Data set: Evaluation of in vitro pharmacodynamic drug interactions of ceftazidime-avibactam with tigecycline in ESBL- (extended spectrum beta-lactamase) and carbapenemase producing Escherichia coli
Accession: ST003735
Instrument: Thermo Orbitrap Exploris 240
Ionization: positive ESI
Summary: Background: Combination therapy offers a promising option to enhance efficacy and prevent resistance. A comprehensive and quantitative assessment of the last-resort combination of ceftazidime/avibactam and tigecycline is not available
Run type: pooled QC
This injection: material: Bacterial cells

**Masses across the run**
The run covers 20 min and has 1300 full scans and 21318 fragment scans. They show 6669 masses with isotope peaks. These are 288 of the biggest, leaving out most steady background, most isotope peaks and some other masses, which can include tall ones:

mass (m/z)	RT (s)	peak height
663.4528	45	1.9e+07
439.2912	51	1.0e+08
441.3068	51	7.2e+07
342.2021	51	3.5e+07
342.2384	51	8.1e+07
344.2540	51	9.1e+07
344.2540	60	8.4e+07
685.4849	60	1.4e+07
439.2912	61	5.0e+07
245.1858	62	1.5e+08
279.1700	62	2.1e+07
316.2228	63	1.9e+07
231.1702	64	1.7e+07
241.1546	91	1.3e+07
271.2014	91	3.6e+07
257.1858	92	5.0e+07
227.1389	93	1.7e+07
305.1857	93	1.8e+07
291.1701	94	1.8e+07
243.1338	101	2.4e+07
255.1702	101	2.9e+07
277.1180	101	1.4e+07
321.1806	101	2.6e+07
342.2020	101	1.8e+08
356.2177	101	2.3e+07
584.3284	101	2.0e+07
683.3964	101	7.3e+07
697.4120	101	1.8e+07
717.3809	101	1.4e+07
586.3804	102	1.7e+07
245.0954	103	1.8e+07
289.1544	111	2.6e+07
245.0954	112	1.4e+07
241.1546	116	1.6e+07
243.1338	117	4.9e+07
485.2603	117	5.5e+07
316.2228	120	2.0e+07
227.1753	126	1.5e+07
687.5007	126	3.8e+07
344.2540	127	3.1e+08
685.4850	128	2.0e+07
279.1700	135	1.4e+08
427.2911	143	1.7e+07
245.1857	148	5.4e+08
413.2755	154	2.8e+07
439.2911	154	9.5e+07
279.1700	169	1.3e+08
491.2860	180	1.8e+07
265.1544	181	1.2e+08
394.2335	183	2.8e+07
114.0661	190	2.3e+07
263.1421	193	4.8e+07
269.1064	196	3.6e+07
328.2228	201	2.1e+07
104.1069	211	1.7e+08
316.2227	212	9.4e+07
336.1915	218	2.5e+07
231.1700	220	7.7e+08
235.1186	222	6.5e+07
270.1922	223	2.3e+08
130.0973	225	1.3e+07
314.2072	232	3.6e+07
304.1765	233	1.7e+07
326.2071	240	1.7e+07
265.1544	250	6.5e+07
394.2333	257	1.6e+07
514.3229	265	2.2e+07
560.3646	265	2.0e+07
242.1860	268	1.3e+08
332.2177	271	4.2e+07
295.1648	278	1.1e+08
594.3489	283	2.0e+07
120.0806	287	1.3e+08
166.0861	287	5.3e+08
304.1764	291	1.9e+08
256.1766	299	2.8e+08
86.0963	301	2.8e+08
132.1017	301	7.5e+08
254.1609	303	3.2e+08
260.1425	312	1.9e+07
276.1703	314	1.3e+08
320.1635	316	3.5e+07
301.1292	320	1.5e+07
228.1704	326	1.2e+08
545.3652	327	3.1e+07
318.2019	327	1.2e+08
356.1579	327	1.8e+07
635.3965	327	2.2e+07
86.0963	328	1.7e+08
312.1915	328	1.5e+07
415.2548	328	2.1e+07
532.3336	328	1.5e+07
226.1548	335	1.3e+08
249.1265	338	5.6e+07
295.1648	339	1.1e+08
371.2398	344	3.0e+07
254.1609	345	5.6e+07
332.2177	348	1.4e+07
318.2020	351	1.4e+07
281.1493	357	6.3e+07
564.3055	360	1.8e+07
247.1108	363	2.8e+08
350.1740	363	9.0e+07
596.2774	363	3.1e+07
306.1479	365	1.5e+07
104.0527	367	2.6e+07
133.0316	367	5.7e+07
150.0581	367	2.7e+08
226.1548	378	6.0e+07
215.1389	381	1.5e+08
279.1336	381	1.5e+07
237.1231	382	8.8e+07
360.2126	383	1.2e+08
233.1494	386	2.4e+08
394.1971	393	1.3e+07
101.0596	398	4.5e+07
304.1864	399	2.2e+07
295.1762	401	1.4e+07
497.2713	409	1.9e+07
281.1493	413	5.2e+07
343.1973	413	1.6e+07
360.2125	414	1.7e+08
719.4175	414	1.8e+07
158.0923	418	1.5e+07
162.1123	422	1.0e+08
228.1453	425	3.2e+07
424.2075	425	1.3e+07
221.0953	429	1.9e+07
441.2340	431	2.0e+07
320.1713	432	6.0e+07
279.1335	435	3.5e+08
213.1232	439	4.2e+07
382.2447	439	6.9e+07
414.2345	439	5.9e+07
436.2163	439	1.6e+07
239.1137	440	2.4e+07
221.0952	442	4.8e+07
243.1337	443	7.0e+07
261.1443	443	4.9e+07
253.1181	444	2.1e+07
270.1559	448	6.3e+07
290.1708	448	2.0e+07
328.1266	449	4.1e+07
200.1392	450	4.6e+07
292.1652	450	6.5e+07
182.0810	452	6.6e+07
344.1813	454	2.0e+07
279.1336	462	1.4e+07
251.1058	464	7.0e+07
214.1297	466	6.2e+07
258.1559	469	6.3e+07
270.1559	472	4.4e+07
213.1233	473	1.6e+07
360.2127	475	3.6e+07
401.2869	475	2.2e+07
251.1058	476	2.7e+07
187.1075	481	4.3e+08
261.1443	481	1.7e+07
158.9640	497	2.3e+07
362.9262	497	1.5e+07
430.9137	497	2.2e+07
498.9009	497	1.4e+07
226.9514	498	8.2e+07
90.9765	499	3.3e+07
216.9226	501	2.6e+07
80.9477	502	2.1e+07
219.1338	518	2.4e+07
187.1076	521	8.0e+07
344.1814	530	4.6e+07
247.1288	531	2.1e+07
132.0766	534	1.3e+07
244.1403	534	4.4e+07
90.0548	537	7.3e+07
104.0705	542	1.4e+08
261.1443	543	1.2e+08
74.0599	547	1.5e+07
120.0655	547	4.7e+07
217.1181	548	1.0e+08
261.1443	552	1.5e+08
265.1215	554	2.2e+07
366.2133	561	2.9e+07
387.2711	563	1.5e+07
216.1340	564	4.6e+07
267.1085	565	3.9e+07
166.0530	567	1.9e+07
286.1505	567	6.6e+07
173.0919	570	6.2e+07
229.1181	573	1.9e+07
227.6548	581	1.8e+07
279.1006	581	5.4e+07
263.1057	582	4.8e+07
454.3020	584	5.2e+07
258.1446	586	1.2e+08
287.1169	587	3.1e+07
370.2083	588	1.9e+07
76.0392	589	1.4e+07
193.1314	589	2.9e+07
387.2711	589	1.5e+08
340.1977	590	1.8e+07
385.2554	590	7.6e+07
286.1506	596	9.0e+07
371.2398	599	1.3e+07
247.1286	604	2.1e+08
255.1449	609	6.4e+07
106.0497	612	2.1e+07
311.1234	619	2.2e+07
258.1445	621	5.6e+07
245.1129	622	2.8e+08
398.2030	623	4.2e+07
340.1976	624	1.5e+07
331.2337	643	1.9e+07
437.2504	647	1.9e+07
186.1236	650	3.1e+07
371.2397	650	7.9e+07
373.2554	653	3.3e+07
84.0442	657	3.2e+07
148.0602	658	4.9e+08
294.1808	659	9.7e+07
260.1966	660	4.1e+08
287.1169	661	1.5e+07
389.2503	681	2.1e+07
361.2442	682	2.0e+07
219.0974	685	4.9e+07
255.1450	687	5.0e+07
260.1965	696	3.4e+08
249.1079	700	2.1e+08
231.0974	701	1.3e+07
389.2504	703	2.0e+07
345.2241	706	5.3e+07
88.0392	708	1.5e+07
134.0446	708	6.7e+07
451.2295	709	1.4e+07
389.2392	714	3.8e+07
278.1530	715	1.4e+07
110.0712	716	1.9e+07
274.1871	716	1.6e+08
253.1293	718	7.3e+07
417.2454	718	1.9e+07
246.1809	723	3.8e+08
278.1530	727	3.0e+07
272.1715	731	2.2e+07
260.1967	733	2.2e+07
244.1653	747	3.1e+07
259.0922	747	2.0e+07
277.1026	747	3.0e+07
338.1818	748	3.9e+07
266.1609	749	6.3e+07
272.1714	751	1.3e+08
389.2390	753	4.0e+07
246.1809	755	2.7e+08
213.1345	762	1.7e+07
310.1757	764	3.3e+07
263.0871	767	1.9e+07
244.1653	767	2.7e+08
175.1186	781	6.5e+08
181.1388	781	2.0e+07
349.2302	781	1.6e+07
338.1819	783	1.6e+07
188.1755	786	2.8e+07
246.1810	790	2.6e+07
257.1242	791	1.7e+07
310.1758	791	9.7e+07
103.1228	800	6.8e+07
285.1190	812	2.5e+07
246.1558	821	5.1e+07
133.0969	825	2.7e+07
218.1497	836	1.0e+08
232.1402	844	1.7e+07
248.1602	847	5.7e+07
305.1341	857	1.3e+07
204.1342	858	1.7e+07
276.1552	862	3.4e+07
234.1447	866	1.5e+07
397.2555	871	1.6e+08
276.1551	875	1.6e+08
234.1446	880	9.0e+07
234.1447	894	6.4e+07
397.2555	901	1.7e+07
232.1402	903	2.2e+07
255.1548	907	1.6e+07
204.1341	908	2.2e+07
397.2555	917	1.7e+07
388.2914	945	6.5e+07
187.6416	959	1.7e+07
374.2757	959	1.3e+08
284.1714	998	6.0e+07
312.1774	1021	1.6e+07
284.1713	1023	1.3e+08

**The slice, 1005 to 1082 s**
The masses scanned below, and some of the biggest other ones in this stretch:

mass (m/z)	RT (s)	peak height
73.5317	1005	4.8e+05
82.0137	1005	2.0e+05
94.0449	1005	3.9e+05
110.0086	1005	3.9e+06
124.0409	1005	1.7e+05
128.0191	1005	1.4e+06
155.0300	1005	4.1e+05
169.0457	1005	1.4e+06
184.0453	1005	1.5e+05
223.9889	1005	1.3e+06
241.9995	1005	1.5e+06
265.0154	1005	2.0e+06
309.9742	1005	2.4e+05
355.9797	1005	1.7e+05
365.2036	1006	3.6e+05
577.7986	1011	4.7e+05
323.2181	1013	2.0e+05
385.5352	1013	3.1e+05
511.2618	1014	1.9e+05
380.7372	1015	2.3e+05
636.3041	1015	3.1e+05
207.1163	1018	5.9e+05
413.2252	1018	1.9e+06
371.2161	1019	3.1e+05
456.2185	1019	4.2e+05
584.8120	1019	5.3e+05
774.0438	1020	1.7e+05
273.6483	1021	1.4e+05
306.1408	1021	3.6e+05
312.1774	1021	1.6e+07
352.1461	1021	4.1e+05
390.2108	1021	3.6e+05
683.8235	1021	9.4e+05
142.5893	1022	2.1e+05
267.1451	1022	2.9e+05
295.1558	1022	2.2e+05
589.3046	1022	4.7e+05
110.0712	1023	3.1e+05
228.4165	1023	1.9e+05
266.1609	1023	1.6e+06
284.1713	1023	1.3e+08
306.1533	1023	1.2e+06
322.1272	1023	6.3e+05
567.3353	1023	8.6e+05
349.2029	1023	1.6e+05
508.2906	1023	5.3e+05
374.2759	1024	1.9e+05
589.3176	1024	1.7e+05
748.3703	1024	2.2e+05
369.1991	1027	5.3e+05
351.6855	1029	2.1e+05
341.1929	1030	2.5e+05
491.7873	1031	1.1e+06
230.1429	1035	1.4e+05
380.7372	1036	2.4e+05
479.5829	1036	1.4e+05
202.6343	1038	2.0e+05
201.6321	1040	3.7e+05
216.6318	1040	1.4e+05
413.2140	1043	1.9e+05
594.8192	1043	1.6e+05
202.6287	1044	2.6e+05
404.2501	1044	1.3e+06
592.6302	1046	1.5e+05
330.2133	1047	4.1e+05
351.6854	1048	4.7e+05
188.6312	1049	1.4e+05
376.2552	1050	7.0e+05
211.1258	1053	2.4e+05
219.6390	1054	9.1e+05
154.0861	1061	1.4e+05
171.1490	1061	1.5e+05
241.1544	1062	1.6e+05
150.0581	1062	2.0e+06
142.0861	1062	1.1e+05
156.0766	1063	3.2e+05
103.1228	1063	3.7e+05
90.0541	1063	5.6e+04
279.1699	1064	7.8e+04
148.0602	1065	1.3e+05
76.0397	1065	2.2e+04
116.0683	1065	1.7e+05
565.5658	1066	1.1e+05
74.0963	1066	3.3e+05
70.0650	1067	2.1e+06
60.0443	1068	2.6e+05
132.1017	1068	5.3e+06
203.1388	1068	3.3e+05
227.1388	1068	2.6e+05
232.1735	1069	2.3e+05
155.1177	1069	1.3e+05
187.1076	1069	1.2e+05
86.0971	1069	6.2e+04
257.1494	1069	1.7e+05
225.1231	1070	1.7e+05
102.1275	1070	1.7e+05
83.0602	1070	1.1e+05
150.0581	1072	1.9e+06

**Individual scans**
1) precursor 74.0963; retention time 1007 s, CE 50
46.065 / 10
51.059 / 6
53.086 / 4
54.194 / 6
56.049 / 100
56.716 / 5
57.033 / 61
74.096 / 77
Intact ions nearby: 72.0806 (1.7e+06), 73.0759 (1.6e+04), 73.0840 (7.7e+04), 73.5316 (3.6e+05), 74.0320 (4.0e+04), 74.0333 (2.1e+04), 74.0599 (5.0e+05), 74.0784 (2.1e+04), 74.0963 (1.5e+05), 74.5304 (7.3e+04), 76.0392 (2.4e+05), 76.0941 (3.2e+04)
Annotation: Likely formula C4H11N ([M+H]+, ion C4H12N+). The spectrum may be mixed.

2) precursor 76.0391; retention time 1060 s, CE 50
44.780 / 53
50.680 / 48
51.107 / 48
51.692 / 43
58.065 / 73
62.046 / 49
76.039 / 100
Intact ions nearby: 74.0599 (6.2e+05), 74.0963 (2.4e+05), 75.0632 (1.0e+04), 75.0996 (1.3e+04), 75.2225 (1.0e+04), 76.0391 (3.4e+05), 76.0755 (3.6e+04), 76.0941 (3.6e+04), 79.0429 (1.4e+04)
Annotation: Tentative composition C2H6NO2+. A better scan would help confirm this. Much of the strong signal is not assigned to this ion.

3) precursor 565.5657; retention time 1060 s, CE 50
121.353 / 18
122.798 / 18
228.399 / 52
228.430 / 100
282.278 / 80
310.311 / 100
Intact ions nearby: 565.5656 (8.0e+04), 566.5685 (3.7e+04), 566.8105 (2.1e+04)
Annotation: Composition C36H73N2O2+; not identified further. Much of the strong signal is not assigned to this ion.

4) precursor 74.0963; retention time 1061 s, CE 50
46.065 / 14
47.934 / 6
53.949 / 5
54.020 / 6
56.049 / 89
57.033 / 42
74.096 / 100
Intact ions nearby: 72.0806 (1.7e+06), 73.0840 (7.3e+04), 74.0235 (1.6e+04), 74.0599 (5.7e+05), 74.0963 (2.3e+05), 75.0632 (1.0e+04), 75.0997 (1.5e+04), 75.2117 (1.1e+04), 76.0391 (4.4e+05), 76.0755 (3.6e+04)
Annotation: Tentative composition C4H12N+. A better scan would help confirm this. The spectrum may be mixed.

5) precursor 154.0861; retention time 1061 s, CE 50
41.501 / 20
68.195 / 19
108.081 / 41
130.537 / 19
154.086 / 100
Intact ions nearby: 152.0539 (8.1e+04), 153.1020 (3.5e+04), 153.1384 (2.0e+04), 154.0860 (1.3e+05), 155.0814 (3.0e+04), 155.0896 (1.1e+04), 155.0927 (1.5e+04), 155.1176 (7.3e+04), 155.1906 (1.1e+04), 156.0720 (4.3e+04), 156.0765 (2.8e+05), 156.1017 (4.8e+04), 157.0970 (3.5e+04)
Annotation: Composition C8H12NO2+; not identified further. A better scan would help confirm this.

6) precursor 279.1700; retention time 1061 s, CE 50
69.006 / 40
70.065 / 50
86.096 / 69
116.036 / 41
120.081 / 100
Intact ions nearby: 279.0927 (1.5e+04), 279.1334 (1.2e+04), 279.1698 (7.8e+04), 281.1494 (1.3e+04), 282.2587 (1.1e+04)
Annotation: Likely formula C15H22N2O3 ([M+H]+, ion C15H23N2O3+). Estimated probability 0.91.
Candidates for C15H22N2O3 [M+H]+, with the chance of each: H-Leu-Phe-OH, CC(C)CC(N)C(=O)NC(Cc1ccccc1)C(=O)O: 0.29 | something else: 0.71
Peak assignments: 70.065: C4H8N+ | 86.096: C5H12N+ | 120.081: C8H10N+

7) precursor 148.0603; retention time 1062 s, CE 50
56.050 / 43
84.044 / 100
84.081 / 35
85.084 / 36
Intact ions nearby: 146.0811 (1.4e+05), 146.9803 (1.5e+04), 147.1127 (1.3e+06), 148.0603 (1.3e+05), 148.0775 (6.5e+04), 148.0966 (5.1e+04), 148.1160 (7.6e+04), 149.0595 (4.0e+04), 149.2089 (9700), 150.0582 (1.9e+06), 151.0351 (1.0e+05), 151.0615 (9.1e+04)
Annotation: [M+H]+ of C5H9NO4; a weak lead is glutamic acid, NC(CCC(=O)O)C(=O)O or something close to it. Estimated probability 0.53. The spectrum may be mixed.
Candidates for C5H9NO4 [M+H]+, with the chance of each: glutamic acid, NC(CCC(=O)O)C(=O)O: 0.43 | 4-Hydroxyglutamate semialdehyde, NC(CC(O)C=O)C(=O)O: 0.05 | something else: 0.52
Peak assignments: 56.050: C3H6N+ loss of C2H4O4 | 84.044: C4H6NO+ loss of CH2O2 + H2O

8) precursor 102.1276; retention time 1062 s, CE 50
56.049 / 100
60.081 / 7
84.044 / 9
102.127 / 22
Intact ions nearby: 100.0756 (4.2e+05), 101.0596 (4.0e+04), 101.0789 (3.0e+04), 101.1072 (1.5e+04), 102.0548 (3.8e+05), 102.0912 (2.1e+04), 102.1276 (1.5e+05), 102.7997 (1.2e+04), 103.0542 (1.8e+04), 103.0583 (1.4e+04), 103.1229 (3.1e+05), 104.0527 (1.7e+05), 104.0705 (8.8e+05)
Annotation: Composition C6H16N+; not identified further. The spectrum may be mixed.

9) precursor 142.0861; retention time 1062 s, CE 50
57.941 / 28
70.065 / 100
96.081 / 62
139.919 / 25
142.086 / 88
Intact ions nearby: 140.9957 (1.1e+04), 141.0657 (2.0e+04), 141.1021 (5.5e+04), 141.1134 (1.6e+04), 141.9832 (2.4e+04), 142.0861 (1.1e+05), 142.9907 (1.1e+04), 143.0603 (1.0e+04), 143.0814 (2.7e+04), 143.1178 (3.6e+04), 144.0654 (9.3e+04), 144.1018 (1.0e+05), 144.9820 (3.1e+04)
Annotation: Likely formula C7H11NO2 ([M+H]+, ion C7H12NO2+). Estimated probability 0.71.
Peak assignments: 70.065: C4H8N+ loss of C3H4O2 | 96.081: C6H10N+ loss of CH2O2 | 142.086: C7H12NO2+ (precursor)

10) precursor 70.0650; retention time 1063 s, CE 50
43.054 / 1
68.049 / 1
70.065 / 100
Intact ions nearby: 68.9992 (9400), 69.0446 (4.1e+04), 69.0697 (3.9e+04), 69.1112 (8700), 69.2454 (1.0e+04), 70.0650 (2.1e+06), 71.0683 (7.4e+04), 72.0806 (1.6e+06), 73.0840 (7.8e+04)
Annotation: Composition C4H8N+; not identified further. Estimated probability 0.99.
Peak assignments: 43.054: C3H7+ loss of HCN | 70.065: C4H8N+ (precursor)

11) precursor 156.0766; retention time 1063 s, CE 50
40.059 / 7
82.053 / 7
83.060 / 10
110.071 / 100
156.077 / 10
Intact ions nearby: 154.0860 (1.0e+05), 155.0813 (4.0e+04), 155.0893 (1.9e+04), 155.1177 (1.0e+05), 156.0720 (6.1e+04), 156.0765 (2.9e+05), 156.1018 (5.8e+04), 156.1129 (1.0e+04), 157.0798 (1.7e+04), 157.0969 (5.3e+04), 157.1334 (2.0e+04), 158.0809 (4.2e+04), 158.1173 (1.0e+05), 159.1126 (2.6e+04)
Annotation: Likely formula C6H9N3O2 ([M+H]+, ion C6H10N3O2+). Estimated probability 0.84.
Candidates for C6H9N3O2 [M+H]+, with the chance of each: histidine, NC(Cc1c[nH]cn1)C(=O)O: 0.43 | something else: 0.57
Peak assignments: 83.060: C4H7N2+ loss of C2H3NO2 | 110.071: C5H8N3+ loss of CH2O2 | 156.077: C6H10N3O2+ (precursor)

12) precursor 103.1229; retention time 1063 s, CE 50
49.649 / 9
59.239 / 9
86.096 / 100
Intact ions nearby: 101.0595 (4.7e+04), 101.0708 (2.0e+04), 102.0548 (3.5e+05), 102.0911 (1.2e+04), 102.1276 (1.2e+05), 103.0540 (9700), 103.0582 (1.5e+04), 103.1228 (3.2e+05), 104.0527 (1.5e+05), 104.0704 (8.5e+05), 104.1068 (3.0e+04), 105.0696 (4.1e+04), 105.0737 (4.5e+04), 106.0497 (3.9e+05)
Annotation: [M+H]+ of C5H14N2, probably Cadaverine, NCCCCCN. Estimated probability 0.85. Likely class: Organonitrogen compounds. A better scan would help confirm this.
Candidates for C5H14N2 [M+H]+, with the chance of each: Cadaverine, NCCCCCN: 0.85 | something else: 0.15
Peak assignments: 86.096: C5H12N+ loss of NH3

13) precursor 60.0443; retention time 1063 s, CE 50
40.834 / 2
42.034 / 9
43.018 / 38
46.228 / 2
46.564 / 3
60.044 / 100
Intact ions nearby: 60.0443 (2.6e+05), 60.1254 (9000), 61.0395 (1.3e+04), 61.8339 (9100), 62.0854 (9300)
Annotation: [M+H]+ of C2H5NO, probably Acetamide, CC(N)=O. Estimated probability 0.81.
Candidates for C2H5NO [M+H]+, with the chance of each: Acetamide, CC(N)=O: 0.81 | something else: 0.19
Peak assignments: 42.034: C2H4N+ loss of H2O | 43.018: C2H3O+ loss of NH3 | 60.044: C2H6NO+ (precursor)

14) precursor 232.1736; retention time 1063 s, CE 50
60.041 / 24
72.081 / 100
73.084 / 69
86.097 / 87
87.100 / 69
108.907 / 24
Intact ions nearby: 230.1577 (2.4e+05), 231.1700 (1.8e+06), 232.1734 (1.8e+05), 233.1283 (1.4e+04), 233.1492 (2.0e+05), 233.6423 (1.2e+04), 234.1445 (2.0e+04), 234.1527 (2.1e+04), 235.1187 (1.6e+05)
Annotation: [M+H]+ of C11H22N2O3; a weak lead is ValylIsoleucine, CCC(C)C(NC(=O)C(N)C(C)C)C(=O)O or something close to it. What was isolated is the M+1 isotope of that ion. Estimated probability 0.51.

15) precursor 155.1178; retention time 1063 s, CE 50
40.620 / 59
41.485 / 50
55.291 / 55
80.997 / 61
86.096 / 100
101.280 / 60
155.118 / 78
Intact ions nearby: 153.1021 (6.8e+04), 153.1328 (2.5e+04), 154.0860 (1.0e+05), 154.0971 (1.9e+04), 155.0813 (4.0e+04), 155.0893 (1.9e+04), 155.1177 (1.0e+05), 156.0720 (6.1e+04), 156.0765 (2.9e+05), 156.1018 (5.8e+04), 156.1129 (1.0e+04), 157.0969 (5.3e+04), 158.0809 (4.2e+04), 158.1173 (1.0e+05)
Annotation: Composition C8H15N2O+; not identified further. A better scan would help confirm this. Much of the strong signal is not assigned to this ion.

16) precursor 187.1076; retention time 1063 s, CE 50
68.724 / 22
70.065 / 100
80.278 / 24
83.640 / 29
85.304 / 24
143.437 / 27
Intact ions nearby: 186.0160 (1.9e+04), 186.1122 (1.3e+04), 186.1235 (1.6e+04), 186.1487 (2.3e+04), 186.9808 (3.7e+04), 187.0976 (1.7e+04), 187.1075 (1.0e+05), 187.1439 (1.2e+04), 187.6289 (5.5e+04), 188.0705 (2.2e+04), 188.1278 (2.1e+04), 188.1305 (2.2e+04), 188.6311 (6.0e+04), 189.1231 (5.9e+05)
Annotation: Composition C8H15N2O3+; not identified further. A better scan would help confirm this. Much of the strong signal is not assigned to this ion.

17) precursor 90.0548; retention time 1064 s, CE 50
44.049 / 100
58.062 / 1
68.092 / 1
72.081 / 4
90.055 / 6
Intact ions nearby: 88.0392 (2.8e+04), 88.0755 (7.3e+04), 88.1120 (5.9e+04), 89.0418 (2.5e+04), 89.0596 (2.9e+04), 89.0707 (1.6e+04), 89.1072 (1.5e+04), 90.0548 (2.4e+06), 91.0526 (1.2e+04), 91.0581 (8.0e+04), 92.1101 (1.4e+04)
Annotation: Likely formula C3H7NO2 ([M+H]+, ion C3H8NO2+). Estimated probability 0.81.
Candidates for C3H7NO2 [M+H]+, with the chance of each: Sarcosine, CNCC(=O)O: 0.37 | something else: 0.63
Peak assignments: 44.049: C2H6N+ loss of CH2O2 | 90.055: C3H8NO2+ (precursor)

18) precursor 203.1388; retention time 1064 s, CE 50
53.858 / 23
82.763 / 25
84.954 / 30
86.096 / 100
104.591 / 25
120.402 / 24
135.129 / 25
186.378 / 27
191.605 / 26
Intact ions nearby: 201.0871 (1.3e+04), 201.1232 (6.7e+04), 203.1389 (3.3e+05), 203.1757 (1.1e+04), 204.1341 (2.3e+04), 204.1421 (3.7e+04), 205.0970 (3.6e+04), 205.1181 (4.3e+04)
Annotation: Tentative composition C9H19N2O3+. Much of the strong signal is not assigned to this ion.

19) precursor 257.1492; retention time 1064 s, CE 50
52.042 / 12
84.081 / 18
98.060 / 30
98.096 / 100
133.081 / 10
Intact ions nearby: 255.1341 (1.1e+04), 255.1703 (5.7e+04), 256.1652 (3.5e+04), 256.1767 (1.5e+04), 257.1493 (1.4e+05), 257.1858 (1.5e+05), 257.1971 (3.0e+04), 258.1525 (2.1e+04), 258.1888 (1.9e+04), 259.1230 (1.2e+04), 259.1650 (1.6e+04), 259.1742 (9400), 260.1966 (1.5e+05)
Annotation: Tentative composition C12H21N2O4+. Estimated probability 0.52. The spectrum may be mixed.
Peak assignments: 84.081: C5H10N+ | 98.060: C5H8NO+ | 98.096: C6H12N+

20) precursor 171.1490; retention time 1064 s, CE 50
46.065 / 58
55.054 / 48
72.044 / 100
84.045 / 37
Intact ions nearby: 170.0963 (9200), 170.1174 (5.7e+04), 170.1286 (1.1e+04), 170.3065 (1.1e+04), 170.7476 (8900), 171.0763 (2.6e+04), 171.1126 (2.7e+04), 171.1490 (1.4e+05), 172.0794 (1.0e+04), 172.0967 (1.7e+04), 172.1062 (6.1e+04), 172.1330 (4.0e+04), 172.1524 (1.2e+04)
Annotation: Likely formula C9H18N2O ([M+H]+, ion C9H19N2O+). Estimated probability 0.90.
Candidates for C9H18N2O [M+H]+, with the chance of each: 1-Cyclohexyl-3-ethylurea, CCNC(=O)NC1CCCCC1: 0.15 | something else: 0.85
Peak assignments: 46.065: C2H8N+ | 55.054: C4H7+ | 72.044: C3H6NO+ loss of C6H13N | 84.045: C4H6NO+ loss of C5H13N

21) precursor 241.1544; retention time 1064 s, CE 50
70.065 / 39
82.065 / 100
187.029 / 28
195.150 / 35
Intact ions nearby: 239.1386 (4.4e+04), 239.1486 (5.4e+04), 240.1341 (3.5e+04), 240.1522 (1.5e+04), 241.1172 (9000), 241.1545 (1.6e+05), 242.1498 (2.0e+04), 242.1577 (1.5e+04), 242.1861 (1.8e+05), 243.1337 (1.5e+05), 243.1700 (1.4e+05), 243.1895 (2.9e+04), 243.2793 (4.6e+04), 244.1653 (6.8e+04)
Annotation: Likely formula C12H20N2O3 ([M+H]+, ion C12H21N2O3+). Estimated probability 0.72.
Peak assignments: 70.065: C4H8N+ | 82.065: C5H8N+

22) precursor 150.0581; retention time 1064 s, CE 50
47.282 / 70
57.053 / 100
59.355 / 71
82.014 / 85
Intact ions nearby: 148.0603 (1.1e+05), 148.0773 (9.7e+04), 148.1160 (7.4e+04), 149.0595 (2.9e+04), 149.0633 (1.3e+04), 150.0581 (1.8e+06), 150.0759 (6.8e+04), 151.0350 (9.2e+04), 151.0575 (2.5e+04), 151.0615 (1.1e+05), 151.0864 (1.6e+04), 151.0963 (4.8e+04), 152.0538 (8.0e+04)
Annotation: Composition C5H12NO2S+; not identified further. A better scan would help confirm this. Much of the strong signal is not assigned to this ion.

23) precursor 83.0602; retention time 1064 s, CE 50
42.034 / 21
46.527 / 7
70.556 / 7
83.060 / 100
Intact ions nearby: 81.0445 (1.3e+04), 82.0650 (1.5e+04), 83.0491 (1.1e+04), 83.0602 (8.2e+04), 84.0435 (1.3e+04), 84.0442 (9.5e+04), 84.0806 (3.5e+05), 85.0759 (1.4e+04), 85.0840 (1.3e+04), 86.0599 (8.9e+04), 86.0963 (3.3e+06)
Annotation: Composition C4H7N2+; not identified further. A better scan would help confirm this. Estimated probability 0.98.
Peak assignments: 42.034: C2H4N+ loss of C2H3N | 83.060: C4H7N2+ (precursor)

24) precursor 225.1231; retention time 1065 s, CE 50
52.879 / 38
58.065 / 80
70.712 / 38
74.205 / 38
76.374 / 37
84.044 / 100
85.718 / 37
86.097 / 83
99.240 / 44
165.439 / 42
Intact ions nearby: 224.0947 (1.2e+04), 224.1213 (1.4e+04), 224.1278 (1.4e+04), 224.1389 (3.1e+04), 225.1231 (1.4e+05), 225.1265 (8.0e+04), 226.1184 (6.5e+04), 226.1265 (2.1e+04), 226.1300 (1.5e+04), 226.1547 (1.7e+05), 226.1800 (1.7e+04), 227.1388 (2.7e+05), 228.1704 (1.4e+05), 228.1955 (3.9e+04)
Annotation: Composition C11H17N2O3+; not identified further. Much of the strong signal is not assigned to this ion.

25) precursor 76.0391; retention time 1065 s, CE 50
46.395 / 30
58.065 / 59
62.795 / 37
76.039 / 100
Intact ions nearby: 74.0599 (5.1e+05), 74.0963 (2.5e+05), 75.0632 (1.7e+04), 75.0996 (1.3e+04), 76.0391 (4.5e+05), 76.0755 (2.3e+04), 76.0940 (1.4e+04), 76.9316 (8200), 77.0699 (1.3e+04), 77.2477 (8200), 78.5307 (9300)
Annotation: Tentative composition C2H6NO2+. A better scan would help confirm this.

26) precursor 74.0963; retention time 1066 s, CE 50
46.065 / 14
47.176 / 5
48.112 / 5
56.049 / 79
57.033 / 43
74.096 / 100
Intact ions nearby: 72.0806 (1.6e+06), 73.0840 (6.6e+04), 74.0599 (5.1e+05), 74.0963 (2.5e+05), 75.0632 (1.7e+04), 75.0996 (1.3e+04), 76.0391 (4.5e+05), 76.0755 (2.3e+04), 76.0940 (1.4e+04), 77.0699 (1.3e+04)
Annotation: Likely formula C4H11N ([M+H]+, ion C4H12N+). The spectrum may be mixed.

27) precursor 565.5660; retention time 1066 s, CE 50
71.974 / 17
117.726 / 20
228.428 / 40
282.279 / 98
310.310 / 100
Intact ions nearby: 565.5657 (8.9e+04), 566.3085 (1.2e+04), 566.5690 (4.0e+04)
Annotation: Composition C36H73N2O2+; not identified further. Estimated probability 0.92.
Candidates for C36H72N2O2 [M+H]+, with the chance of each: N-[2-(hexadecanoylamino)ethyl]octadecanamide, CCCCCCCCCCCCCCCCCC(=O)NCCNC(=O)CCCCCCCCCCCCCCC: 0.37 | N-[4-(hexadecanoylamino)butyl]hexadecanamide, CCCCCCCCCCCCCCCC(=O)NCCCCNC(=O)CCCCCCCCCCCCCCC: 0.04 | something else: 0.59
Peak assignments: 282.279: C18H36NO+ | 310.310: C20H40NO+

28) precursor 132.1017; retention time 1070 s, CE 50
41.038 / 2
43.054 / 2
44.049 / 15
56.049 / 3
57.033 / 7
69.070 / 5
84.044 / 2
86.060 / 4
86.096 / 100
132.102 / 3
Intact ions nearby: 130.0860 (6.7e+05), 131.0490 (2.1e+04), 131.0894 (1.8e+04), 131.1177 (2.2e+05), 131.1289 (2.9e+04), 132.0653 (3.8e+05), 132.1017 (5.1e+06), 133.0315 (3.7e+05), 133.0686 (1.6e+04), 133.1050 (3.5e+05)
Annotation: [M+H]+ of C6H13NO2. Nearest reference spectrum Leucine, CC(C)CC(N)C(=O)O; the fit is partial, so an isomer is as likely. The isomer Norleucine (CCCCC(N)C(=O)O) fits about as well.
Peak assignments: 41.038: C3H5+ loss of C3H9NO2 | 43.054: C3H7+ loss of C3H7NO2 | 44.049: C2H6N+ loss of C4H8O2 | 69.070: C5H9+ loss of CH5NO2 | 86.096: C5H12N+ loss of CH2O2 | 132.102: C6H14NO2+ (precursor)

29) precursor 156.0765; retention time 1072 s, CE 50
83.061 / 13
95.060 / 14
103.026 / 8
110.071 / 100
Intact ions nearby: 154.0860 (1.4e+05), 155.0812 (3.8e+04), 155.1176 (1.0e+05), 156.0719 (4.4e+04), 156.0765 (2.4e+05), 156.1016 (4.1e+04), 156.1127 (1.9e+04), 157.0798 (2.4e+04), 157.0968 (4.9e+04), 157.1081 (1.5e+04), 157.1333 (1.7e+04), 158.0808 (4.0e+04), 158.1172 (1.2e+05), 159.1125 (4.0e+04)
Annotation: C6H9N3O2, seen as [M+H]+; assigned to histidine, NC(Cc1c[nH]cn1)C(=O)O. Estimated probability 0.94.
Candidates for C6H9N3O2 [M+H]+, with the chance of each: histidine, NC(Cc1c[nH]cn1)C(=O)O: 0.94 | something else: 0.06
Peak assignments: 83.061: C4H7N2+ (*Cc1c[nH]cn1) | 95.060: C5H7N2+ loss of CH3NO2 | 110.071: C5H8N3+ histidine immonium

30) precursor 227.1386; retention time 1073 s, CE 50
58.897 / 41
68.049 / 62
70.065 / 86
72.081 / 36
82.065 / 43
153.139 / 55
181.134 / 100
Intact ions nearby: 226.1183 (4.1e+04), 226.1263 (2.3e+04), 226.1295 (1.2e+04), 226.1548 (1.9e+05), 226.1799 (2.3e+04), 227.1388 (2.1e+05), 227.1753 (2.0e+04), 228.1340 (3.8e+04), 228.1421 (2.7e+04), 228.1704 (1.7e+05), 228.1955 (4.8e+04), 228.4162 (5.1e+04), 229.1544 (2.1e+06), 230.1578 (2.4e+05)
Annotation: Likely formula C11H18N2O3 ([M+H]+, ion C11H19N2O3+). Estimated probability 0.88.
Candidates for C11H18N2O3 [M+H]+, with the chance of each: CC(C)C(NC(=O)C1=NCCCC1)C(=O)O (in silico): 0.10 | something else: 0.90
Peak assignments: 68.049: C4H6N+ | 70.065: C4H8N+ | 72.081: C4H10N+ | 82.065: C5H8N+ | 153.139: C9H17N2+ loss of C2H2O3 | 181.134: C10H17N2O+ loss of CH2O2

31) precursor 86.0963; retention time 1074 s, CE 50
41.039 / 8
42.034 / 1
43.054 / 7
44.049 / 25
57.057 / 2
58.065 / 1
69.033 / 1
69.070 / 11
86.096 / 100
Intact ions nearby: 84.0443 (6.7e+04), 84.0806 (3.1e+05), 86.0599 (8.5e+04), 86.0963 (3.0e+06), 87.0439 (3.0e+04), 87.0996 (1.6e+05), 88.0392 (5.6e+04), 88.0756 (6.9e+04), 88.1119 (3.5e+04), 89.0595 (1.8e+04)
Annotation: Composition C5H12N+; not identified further. May be an in-source fragment. Estimated probability 1.00.
Peak assignments: 41.039: C3H5+ loss of C2H7N | 42.034: C2H4N+ loss of C3H8 | 43.054: C3H7+ loss of C2H5N | 44.049: C2H6N+ loss of C3H6 | 69.070: C5H9+ loss of NH3 | 86.096: C5H12N+ (precursor)

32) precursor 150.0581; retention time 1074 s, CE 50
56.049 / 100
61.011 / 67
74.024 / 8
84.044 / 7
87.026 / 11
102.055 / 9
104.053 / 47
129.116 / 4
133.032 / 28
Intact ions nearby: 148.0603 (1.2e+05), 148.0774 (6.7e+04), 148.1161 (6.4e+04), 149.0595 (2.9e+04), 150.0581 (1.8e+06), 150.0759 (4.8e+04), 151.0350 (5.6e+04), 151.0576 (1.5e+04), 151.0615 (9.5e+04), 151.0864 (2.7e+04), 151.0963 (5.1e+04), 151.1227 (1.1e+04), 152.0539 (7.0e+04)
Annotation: Methionine, C5H11NO2S, [M+H]+, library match (level 2). SMILES CSCCC(N)C(=O)O.
Peak assignments: 56.049: C3H6N+ loss of C2H6O2S | 61.011: C2H5S+ loss of C3H7NO2 | 74.024: C2H4NO2+ loss of C3H8S | 84.044: C4H6NO+ | 87.026: C4H7S+ loss of CH5NO2 | 102.055: C4H8NO2+ loss of CH4S | 104.053: C4H10NS+ loss of CH2O2 | 133.032: C5H9O2S+ loss of NH3

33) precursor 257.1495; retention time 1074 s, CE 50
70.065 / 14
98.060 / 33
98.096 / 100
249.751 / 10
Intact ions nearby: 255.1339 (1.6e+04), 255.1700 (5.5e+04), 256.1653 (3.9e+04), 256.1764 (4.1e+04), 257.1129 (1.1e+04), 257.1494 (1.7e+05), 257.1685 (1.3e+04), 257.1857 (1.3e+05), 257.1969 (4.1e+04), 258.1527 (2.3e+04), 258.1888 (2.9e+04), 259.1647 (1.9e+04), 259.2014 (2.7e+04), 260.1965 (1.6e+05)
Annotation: Composition C12H21N2O4+; not identified further. Estimated probability 0.90.
Peak assignments: 70.065: C4H8N+ | 98.060: C5H8NO+ | 98.096: C6H12N+

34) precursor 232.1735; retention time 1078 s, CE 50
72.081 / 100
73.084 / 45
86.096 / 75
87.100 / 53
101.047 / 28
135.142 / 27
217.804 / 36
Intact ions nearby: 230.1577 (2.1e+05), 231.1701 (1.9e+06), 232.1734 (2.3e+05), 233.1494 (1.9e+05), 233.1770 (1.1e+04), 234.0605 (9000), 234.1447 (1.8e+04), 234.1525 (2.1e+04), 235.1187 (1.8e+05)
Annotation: [M+H]+ of C11H22N2O3; a weak lead is ValylIsoleucine, CCC(C)C(NC(=O)C(N)C(C)C)C(=O)O or something close to it. What was isolated is the M+1 isotope of that ion. Estimated probability 0.51.

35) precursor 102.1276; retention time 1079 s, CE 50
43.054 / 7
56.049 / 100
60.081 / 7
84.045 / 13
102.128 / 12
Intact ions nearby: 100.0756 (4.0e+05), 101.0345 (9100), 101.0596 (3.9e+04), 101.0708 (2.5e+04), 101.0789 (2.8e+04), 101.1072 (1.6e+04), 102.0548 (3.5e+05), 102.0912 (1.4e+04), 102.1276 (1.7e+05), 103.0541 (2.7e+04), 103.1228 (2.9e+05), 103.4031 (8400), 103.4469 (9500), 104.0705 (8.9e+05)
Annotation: Composition C6H16N+; not identified further. The spectrum may be mixed.

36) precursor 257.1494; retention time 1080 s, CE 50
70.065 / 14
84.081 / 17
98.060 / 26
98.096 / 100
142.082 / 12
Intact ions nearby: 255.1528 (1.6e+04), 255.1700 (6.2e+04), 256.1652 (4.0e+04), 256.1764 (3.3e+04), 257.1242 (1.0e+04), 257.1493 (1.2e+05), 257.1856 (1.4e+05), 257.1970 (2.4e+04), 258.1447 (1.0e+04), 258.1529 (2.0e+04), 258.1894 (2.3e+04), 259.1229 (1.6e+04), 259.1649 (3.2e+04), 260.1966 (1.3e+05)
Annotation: Likely formula C12H20N2O4 ([M+H]+, ion C12H21N2O4+). Estimated probability 0.75. The spectrum may be mixed.
Candidates for C12H20N2O4 [M+H]+, with the chance of each: CCC(C)C(NC(=O)CN1CCCC1=O)C(=O)O: 0.10 | CC(C)CC(NC(=O)C1CCCN1C=O)C(=O)O (in silico): 0.06 | CCC(C)C(NC(=O)C1CCCN1C=O)C(=O)O (in silico): 0.05 | CC(C)CC(NC(=O)CN1CCCC1=O)C(=O)O: 0.03 | something else: 0.76
Peak assignments: 70.065: C4H8N+ | 84.081: C5H10N+ | 98.060: C5H8NO+ | 98.096: C6H12N+

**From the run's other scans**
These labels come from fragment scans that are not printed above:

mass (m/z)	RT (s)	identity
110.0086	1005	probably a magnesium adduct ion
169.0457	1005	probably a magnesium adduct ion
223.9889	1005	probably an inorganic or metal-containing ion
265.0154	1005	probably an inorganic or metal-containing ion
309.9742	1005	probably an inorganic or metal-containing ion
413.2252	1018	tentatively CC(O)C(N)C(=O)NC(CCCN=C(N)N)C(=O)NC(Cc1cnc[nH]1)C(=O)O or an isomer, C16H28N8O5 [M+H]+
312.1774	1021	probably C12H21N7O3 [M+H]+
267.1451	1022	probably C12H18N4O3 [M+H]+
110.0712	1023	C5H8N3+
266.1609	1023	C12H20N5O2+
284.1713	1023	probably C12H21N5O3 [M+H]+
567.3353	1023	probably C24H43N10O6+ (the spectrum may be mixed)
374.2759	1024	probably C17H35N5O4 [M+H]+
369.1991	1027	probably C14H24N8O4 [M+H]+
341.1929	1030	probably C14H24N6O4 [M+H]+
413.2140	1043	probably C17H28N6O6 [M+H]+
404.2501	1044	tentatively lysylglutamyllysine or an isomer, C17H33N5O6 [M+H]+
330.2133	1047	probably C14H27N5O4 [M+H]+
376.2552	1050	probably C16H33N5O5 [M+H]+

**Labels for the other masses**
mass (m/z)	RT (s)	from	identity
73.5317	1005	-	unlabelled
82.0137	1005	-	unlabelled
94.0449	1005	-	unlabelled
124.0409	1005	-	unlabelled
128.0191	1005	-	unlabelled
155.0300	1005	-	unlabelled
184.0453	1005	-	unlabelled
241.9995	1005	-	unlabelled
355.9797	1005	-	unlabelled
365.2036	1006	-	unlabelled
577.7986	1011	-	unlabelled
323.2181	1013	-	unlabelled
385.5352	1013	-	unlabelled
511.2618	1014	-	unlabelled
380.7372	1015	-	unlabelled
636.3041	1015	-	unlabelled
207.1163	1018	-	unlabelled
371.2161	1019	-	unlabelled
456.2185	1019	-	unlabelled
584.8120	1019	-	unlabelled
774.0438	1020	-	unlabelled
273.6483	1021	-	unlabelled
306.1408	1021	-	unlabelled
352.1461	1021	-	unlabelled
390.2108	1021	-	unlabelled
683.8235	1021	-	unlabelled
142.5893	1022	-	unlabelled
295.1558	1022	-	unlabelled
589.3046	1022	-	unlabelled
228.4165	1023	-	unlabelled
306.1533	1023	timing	probably [M+Na]+ of the molecule that gives 284.1713 (C12H21N5O3)
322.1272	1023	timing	probably [M+K]+ of the molecule that gives 284.1713 (C12H21N5O3)
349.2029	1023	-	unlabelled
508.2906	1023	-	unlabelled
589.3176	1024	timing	probably [2M+Na]+ of the molecule that gives 284.1713 (C12H21N5O3)
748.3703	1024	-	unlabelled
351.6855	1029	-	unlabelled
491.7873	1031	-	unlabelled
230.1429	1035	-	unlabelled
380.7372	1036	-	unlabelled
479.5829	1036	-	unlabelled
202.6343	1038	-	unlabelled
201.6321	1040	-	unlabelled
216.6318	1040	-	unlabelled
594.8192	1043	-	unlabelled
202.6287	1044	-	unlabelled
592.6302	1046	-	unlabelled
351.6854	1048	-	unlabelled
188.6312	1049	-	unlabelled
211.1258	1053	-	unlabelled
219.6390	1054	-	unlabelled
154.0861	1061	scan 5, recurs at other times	probably C8H12NO2+ (perhaps background, or a peak's tail)
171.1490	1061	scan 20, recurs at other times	probably C9H18N2O [M+H]+ (perhaps background, or a peak's tail)
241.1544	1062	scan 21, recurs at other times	probably C12H20N2O3 [M+H]+ (perhaps background, or a peak's tail)
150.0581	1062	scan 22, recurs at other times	probably C5H12NO2S+ (the spectrum may be mixed) (perhaps background, or a peak's tail)
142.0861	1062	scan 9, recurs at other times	probably C7H11NO2 [M+H]+ (perhaps background, or a peak's tail)
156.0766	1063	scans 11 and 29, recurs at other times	histidine, C6H9N3O2 [M+H]+ (perhaps background, or a peak's tail)
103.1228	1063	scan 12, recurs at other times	likely Cadaverine, C5H14N2 [M+H]+ (perhaps background, or a peak's tail)
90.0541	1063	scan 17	probably C3H7NO2 [M+H]+
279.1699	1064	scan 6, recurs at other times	probably C15H22N2O3 [M+H]+ (perhaps background, or a peak's tail)
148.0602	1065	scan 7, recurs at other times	tentatively glutamic acid or an isomer, C5H9NO4 [M+H]+ (the spectrum may be mixed) (perhaps background, or a peak's tail)
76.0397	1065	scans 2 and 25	tentatively C2H6NO2+ (the spectrum may be mixed)
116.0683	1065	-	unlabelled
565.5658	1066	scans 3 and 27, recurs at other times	probably C36H73N2O2+ (the spectrum may be mixed) (perhaps background, or a peak's tail)
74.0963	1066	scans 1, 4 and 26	probably C4H11N [M+H]+ (the spectrum may be mixed)
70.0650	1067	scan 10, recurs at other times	C4H8N+ (perhaps background, or a peak's tail)
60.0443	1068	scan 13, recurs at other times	likely Acetamide, C2H5NO [M+H]+ (perhaps background, or a peak's tail)
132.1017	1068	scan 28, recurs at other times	tentatively Leucine or an isomer, C6H13NO2 [M+H]+ (perhaps background, or a peak's tail)
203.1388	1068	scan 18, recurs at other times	tentatively C9H19N2O3+ (the spectrum may be mixed) (perhaps background, or a peak's tail)
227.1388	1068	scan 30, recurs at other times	probably C11H18N2O3 [M+H]+ (perhaps background, or a peak's tail)
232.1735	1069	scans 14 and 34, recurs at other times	perhaps an isotope peak of C11H23N2O3+ (perhaps background, or a peak's tail)
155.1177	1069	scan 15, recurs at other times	probably C8H15N2O+ (the spectrum may be mixed) (perhaps background, or a peak's tail)
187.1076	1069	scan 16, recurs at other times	probably C8H15N2O3+ (the spectrum may be mixed) (perhaps background, or a peak's tail)
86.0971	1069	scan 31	C5H12N+
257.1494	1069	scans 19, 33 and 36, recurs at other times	probably C12H20N2O4 [M+H]+ (the spectrum may be mixed) (perhaps background, or a peak's tail)
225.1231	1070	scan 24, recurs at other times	probably C11H17N2O3+ (the spectrum may be mixed) (perhaps background, or a peak's tail)
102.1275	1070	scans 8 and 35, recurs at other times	probably C6H16N+ (the spectrum may be mixed) (perhaps background, or a peak's tail)
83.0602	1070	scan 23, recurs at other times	probably C4H7N2+ (perhaps background, or a peak's tail)
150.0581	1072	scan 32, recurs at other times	putatively Methionine, C5H11NO2S [M+H]+ (perhaps background, or a peak's tail)

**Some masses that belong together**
- At 1023 s, 4 masses probably come from one molecule, C12H21N5O3: 284.1713 [M+H]+, 306.1533 [M+Na]+, 322.1272 [M+K]+ and 589.3176 [2M+Na]+.